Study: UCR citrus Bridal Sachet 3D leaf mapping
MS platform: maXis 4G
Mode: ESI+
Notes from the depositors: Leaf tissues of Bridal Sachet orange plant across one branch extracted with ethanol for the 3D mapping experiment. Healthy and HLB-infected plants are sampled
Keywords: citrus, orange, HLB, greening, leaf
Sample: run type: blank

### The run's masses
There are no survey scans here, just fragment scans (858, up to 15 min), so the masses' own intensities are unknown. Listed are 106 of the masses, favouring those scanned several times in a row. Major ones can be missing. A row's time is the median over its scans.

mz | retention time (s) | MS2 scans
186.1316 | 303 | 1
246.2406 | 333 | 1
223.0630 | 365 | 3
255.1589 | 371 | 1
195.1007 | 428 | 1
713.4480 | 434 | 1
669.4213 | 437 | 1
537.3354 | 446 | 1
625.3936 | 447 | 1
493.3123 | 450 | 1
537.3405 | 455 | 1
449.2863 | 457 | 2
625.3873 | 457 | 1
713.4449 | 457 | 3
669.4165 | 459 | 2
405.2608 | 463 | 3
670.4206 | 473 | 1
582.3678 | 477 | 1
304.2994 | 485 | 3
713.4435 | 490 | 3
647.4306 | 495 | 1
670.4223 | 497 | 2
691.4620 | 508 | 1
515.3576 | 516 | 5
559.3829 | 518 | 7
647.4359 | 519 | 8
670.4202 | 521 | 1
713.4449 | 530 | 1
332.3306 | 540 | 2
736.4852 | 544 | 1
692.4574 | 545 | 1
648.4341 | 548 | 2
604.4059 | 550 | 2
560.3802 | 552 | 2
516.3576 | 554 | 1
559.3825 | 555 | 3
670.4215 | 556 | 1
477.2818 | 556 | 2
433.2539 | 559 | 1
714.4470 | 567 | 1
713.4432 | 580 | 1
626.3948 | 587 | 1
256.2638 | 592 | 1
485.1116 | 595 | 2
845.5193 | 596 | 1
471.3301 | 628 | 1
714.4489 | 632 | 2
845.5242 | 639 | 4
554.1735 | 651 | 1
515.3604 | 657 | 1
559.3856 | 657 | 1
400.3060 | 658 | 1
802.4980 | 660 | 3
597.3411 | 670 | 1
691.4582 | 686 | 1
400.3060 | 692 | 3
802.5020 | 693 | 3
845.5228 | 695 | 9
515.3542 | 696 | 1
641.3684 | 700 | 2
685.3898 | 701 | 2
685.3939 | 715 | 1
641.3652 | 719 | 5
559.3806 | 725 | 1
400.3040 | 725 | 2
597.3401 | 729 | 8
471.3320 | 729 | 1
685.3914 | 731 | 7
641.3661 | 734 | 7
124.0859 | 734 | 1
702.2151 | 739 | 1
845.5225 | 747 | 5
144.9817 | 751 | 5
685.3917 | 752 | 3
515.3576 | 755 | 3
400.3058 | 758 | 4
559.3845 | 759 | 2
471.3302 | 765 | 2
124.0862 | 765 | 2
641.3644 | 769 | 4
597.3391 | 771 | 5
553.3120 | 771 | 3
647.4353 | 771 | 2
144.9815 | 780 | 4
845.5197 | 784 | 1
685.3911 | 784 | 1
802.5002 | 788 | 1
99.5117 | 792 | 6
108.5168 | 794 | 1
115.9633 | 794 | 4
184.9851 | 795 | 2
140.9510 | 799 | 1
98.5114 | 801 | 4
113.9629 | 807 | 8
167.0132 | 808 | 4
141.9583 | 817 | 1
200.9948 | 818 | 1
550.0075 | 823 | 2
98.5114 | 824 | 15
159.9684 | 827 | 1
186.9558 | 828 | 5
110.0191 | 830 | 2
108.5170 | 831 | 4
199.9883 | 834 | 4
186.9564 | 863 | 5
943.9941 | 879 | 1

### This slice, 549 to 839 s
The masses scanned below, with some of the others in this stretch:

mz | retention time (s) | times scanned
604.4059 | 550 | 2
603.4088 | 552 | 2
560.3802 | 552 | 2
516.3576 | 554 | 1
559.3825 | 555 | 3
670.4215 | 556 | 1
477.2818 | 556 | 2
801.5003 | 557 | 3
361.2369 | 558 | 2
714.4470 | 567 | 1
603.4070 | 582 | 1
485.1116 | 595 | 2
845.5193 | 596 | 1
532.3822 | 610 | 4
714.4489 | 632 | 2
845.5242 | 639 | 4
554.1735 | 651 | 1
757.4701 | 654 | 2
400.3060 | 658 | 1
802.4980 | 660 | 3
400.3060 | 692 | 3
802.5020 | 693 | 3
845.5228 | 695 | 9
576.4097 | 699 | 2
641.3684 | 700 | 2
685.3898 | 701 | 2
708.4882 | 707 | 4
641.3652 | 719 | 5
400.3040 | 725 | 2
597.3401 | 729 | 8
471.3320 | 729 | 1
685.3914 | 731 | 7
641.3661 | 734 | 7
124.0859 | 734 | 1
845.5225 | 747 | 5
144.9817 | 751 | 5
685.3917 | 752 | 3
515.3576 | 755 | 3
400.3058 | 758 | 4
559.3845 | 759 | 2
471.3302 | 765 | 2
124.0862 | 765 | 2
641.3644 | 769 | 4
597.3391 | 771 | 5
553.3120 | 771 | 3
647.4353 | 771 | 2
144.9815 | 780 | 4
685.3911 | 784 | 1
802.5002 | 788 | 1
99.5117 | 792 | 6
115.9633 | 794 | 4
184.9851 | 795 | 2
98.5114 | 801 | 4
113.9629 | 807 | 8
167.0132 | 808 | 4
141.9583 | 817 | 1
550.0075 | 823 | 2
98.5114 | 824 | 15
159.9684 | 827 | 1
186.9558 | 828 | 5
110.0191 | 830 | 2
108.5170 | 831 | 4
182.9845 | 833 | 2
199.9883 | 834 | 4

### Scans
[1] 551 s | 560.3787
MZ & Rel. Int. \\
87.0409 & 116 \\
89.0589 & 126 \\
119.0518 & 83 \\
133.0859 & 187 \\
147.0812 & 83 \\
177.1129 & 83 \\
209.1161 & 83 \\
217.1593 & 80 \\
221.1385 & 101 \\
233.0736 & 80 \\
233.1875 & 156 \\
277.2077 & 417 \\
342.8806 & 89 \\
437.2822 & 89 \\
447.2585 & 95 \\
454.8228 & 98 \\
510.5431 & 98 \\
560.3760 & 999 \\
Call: Tentative composition C29H54NO9+. This spectrum alone may not be enough to confirm it.

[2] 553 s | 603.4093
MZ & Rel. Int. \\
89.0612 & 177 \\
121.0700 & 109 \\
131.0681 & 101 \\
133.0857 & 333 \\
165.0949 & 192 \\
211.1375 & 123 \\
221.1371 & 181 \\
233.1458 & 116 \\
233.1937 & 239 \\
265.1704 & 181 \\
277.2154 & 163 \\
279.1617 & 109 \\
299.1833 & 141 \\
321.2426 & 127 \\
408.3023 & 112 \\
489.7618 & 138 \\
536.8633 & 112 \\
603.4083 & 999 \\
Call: Tentative composition C32H59O10+.

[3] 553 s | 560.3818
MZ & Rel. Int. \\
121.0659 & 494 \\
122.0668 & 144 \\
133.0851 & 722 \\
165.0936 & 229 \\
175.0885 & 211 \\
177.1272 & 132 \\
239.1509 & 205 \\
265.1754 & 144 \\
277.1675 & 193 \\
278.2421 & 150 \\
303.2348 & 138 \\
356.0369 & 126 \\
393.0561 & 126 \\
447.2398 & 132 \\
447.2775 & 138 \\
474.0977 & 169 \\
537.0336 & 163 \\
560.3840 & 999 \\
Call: Tentative composition C30H55O9+. The selected precursor is its M+1 isotope peak.

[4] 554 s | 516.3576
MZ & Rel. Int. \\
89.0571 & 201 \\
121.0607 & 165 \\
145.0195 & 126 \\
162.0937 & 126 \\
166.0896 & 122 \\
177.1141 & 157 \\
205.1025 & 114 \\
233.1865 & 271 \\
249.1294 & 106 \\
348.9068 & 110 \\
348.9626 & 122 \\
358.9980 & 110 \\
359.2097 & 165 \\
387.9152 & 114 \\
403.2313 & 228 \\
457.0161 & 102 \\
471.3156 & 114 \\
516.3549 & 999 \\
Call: Tentative composition C28H51O8+. The selected precursor is its M+1 isotope peak.

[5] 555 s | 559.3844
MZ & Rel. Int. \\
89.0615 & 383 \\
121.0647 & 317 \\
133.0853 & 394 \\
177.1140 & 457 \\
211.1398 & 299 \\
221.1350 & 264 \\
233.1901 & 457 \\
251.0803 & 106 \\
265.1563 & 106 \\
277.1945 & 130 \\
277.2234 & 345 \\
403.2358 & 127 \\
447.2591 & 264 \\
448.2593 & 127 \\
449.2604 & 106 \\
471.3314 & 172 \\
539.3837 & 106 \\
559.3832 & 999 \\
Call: Tentative composition C30H55O9+. A better scan would help confirm this.

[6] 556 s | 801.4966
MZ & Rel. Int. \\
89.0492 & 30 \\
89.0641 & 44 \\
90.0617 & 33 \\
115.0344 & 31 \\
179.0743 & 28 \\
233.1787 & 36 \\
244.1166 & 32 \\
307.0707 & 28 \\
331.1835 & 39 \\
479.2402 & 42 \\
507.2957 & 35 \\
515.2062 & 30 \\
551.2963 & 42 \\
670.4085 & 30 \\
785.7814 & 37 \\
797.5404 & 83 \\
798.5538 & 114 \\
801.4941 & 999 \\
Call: Tentative composition C40H74NaO14+. This ion alone may not settle the call.

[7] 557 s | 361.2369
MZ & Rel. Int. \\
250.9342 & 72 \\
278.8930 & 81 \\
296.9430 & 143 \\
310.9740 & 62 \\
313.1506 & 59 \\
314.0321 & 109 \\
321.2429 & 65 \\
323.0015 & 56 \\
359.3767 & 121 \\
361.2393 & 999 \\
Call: Tentative composition C22H33O4+. A better scan would help confirm this.

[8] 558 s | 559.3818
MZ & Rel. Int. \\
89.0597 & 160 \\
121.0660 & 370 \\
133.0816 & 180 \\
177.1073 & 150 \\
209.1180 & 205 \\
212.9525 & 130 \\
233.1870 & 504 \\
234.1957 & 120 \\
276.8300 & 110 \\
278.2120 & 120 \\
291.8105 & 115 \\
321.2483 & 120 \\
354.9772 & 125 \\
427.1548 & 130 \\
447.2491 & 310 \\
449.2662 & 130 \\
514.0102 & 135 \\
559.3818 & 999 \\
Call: Tentative composition C30H55O9+. A better scan would help confirm this. Much of the strong signal is not assigned to this ion.

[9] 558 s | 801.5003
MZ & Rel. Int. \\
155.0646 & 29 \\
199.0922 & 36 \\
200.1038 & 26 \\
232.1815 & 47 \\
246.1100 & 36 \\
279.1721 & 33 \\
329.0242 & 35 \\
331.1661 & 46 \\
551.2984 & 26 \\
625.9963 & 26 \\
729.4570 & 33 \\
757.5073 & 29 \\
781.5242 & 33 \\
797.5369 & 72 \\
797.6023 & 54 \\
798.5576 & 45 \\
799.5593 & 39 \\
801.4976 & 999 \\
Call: Tentative composition C40H74NaO14+. This ion alone may not settle the call.

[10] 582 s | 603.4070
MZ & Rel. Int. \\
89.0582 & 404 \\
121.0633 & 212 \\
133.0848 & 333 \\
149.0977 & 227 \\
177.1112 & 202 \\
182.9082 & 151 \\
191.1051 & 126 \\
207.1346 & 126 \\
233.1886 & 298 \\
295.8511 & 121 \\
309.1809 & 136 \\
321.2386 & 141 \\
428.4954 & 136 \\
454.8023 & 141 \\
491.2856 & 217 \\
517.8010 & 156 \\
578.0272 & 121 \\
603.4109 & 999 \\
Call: Composition C32H59O10+; not identified further. This ion alone may not settle the call.
Fragment ions: 89.0582 = C4H9O2+ | 133.0848 = C6H13O3+ | 191.1051 = C12H15O2+ | 309.1809 = C21H25O2+ | 321.2386 = C20H33O3+ | 491.2856 = C24H43O10+ (C8H16 lost) | 603.4109 = C32H59O10+ precursor

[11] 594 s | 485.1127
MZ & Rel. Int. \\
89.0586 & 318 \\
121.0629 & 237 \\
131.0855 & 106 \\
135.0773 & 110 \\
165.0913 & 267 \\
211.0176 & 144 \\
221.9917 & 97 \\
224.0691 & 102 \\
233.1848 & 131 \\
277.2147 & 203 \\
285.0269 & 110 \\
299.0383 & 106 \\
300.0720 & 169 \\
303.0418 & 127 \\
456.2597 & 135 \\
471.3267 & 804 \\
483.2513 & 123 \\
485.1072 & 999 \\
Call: By mass alone: 131.0855 C10H11+, 89.0586 C4H9O2+. Often a marker: 89.0586 (polyethylene glycol unit); isomers are possible.

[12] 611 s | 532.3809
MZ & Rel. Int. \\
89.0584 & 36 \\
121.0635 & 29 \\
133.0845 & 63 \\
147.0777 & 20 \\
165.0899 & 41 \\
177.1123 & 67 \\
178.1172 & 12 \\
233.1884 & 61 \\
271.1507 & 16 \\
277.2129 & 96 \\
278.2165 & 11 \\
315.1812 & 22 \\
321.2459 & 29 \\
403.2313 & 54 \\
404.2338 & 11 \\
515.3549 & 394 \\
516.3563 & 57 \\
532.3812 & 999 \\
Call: Ion C28H54NO8+, likely [M+NH4]+ of C28H50O8; structure open.
Chance of each structure for C28H50O8 [M+NH4]+: CC(C)(C)CC(C)(C)c1ccc(OCCOCCOCCOCCOCCOCCOCCO)cc1: 0.08 | CCCCCCCCc1ccc(OCCOCCOCCOCCOCCOCCOCCO)cc1: 0.08 | CCCCCCCCc1ccccc1OCCOCCOCCOCCOCCOCCOCCO: 0.04 | none of these: 0.80
Fragment ions: 271.1507 = C14H23O5+ | 277.2129 = C18H29O2+ | 315.1812 = C16H27O6+ | 403.2313 = C20H35O8+ (C8H19N lost) | 515.3549 = C28H51O8+ (NH3 lost) | 532.3812 = C28H54NO8+ precursor

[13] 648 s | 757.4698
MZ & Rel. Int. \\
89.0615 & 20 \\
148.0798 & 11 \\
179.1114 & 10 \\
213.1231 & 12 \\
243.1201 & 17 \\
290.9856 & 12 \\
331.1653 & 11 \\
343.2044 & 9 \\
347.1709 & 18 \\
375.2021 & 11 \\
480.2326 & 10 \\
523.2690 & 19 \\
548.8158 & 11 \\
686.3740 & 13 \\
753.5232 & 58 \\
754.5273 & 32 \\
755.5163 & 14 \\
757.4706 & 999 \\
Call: Tentative composition C38H70NaO13+. This ion alone may not settle the call.

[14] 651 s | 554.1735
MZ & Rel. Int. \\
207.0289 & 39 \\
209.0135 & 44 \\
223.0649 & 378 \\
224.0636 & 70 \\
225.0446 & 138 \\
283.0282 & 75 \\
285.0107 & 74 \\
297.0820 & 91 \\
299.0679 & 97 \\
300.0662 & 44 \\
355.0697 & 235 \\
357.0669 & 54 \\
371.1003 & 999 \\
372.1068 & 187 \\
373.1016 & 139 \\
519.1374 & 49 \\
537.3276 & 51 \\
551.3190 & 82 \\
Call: Likely siloxane background ion.

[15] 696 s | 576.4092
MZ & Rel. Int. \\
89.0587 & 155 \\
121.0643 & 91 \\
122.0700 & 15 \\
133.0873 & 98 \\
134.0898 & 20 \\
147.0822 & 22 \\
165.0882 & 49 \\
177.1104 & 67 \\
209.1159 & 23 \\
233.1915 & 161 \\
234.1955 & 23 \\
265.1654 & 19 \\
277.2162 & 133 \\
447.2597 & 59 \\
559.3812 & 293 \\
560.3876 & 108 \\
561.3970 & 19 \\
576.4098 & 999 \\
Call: Composition C30H58NO9+; not identified further. Class: Benzene and substituted derivatives.
Fragment ions: 89.0587 = C4H9O2+ | 209.1159 = C12H17O3+ | 265.1654 = C12H25O6+ | 277.2162 = C18H29O2+ | 447.2597 = C22H39O9+ (C8H19N lost) | 559.3812 = C30H55O9+ (NH3 lost) | 576.4098 = C30H58NO9+ precursor

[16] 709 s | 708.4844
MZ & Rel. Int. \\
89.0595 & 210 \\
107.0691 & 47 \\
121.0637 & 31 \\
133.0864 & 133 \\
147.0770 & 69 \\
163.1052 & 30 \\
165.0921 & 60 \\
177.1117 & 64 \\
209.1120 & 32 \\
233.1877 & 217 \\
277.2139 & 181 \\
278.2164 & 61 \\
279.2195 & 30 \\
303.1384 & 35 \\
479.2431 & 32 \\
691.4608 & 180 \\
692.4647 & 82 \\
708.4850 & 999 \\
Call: Ion C36H70NO12+, likely [M+NH4]+ of C36H66O12; structure open.
Chance of each structure for C36H66O12 [M+NH4]+: Octoxynol-11, CC(C)(C)CC(C)(C)c1ccc(OCCOCCOCCOCCOCCOCCOCCOCCOCCOCCOCCO)cc1: 0.51 | CCCCCCCCc1ccc(OCCOCCOCCOCCOCCOCCOCCOCCOCCOCCOCCO)cc1: 0.11 | none of these: 0.38
Fragment ions: 89.0595 = C4H9O2+ | 107.0691 = C4H11O3+ | 133.0864 = C6H13O3+ | 277.2139 = C18H29O2+ | 303.1384 = C21H19O2+ | 479.2431 = C22H39O11+ | 691.4608 = C36H67O12+ (NH3 lost) | 708.4850 = C36H70NO12+ precursor

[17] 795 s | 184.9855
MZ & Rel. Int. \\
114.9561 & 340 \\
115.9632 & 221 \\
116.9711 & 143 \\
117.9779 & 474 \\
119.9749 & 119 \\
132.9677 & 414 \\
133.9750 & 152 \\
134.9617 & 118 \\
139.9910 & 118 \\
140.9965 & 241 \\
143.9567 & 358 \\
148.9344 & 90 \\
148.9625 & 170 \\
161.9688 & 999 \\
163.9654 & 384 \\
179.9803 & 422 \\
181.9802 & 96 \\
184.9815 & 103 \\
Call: Likely inorganic or metal-containing ion. A better scan would help confirm this.

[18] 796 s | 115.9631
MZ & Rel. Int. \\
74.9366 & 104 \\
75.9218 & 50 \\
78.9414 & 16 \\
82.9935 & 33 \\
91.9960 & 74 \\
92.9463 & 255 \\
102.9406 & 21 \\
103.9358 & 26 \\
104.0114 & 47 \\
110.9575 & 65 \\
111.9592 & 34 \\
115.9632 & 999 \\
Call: Likely inorganic or metal-containing ion.

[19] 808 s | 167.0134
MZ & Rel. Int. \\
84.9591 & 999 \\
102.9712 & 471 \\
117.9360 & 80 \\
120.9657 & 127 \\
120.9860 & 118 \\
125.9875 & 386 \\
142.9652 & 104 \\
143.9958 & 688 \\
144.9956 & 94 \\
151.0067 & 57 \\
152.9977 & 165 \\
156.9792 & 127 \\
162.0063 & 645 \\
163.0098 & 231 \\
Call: Probably not a sample metabolite as such: manganese adduct ion, MnC6H10NO+.

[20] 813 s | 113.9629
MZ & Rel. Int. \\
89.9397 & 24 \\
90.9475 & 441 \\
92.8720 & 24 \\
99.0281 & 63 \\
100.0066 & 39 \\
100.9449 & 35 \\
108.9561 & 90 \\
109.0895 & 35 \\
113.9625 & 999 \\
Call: Likely inorganic or metal-containing ion.

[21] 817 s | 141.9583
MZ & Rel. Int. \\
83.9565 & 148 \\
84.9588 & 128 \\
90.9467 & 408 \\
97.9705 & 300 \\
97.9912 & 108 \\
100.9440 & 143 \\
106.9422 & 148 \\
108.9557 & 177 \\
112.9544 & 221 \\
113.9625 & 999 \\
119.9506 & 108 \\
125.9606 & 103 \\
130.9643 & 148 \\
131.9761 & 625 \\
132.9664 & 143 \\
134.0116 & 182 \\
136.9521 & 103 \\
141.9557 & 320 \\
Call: Likely inorganic or metal-containing ion.

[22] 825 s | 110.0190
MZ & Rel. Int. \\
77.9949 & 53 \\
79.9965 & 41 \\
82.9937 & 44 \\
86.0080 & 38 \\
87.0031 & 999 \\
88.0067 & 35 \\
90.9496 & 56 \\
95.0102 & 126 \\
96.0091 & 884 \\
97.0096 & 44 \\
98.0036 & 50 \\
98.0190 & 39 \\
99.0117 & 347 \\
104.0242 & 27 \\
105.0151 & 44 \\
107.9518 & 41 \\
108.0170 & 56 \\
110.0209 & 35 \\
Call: Likely inorganic or metal-containing ion.

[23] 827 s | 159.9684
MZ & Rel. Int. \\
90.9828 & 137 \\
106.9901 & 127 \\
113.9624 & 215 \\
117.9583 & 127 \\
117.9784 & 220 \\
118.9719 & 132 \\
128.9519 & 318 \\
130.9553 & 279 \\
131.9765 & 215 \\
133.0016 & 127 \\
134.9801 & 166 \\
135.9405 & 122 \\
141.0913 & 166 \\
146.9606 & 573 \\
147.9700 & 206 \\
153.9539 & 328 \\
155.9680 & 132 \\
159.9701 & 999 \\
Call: Precursor loses C2H2O to 117.9583, CH2O2 to 113.9624.

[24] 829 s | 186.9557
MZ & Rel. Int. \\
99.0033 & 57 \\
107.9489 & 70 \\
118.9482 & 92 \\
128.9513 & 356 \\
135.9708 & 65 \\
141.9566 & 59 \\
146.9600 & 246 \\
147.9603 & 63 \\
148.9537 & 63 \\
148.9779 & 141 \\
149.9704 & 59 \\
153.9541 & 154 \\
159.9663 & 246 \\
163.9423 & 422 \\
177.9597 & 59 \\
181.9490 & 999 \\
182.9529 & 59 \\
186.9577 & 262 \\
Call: Likely inorganic or metal-containing ion.

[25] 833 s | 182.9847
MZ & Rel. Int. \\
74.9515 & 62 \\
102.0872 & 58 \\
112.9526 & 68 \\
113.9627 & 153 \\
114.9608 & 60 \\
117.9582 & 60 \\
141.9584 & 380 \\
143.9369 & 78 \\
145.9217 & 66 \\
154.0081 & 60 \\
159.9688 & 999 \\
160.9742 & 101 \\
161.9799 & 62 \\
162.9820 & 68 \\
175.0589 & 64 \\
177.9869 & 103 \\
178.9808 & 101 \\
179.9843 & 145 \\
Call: Likely inorganic or metal-containing ion. A better scan would help confirm this.

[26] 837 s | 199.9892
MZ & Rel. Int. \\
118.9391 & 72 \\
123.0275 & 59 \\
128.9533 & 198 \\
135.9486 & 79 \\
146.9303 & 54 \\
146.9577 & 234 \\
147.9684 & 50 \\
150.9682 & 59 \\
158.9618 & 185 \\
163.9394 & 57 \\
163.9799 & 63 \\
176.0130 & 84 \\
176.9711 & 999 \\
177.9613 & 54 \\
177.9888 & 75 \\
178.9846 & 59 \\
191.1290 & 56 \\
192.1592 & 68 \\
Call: Likely inorganic or metal-containing ion. A better scan would help confirm this.

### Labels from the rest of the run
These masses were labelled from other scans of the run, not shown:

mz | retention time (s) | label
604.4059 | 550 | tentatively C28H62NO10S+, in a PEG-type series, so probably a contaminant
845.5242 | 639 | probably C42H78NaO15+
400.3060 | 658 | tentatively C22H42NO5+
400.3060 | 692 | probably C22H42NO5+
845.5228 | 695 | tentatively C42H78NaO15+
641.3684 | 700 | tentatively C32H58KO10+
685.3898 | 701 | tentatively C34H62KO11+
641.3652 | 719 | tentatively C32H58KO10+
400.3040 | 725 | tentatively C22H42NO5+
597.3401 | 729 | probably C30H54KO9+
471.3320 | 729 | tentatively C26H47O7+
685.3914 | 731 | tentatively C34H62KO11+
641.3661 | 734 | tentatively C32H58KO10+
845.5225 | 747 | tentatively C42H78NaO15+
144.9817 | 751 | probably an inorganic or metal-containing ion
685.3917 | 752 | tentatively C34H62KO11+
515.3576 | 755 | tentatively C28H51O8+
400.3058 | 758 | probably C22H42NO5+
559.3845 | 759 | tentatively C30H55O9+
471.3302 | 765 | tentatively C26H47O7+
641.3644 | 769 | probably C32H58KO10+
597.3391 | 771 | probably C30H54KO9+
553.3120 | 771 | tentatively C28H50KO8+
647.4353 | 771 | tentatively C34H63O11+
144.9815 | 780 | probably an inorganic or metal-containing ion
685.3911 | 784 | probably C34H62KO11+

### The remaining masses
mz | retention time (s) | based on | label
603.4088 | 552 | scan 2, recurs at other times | tentatively C32H59O10+ (perhaps background, or a peak's tail)
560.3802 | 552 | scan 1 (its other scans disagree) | tentatively C29H54NO9+, in a PEG-type series, so probably a contaminant
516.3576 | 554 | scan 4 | perhaps an isotope peak of C28H51O8+, in a PEG-type series, so probably a contaminant
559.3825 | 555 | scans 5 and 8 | tentatively C30H55O9+
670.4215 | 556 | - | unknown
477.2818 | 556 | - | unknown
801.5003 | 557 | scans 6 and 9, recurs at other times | tentatively C40H74NaO14+ (perhaps background, or a peak's tail)
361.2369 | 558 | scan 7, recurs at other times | tentatively C22H33O4+ (perhaps background, or a peak's tail)
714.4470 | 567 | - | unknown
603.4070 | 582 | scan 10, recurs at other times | probably C32H59O10+ (perhaps background, or a peak's tail)
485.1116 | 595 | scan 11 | unknown
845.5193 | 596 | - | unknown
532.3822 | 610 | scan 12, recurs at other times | probably C28H50O8 [M+NH4]+ (perhaps background, or a peak's tail)
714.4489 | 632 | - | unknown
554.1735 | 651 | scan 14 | probably a siloxane background ion
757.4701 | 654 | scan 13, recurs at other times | tentatively C38H70NaO13+ (perhaps background, or a peak's tail)
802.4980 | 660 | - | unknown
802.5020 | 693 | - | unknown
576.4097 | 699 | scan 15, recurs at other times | C30H58NO9+ (perhaps background, or a peak's tail)
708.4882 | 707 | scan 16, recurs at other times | probably C36H66O12 [M+NH4]+ (perhaps background, or a peak's tail)
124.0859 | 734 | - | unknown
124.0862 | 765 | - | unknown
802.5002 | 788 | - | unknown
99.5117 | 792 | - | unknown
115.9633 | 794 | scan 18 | probably an inorganic or metal-containing ion
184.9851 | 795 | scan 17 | probably an inorganic or metal-containing ion
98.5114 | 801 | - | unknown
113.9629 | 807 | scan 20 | probably an inorganic or metal-containing ion
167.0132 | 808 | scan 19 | probably a manganese adduct ion
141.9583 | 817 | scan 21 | probably an inorganic or metal-containing ion
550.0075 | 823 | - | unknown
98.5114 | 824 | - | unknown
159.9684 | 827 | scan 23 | unknown
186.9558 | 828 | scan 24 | probably an inorganic or metal-containing ion
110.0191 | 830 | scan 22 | probably an inorganic or metal-containing ion
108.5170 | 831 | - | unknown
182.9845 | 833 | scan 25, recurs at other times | probably an inorganic or metal-containing ion (perhaps background, or a peak's tail)
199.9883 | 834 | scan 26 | probably an inorganic or metal-containing ion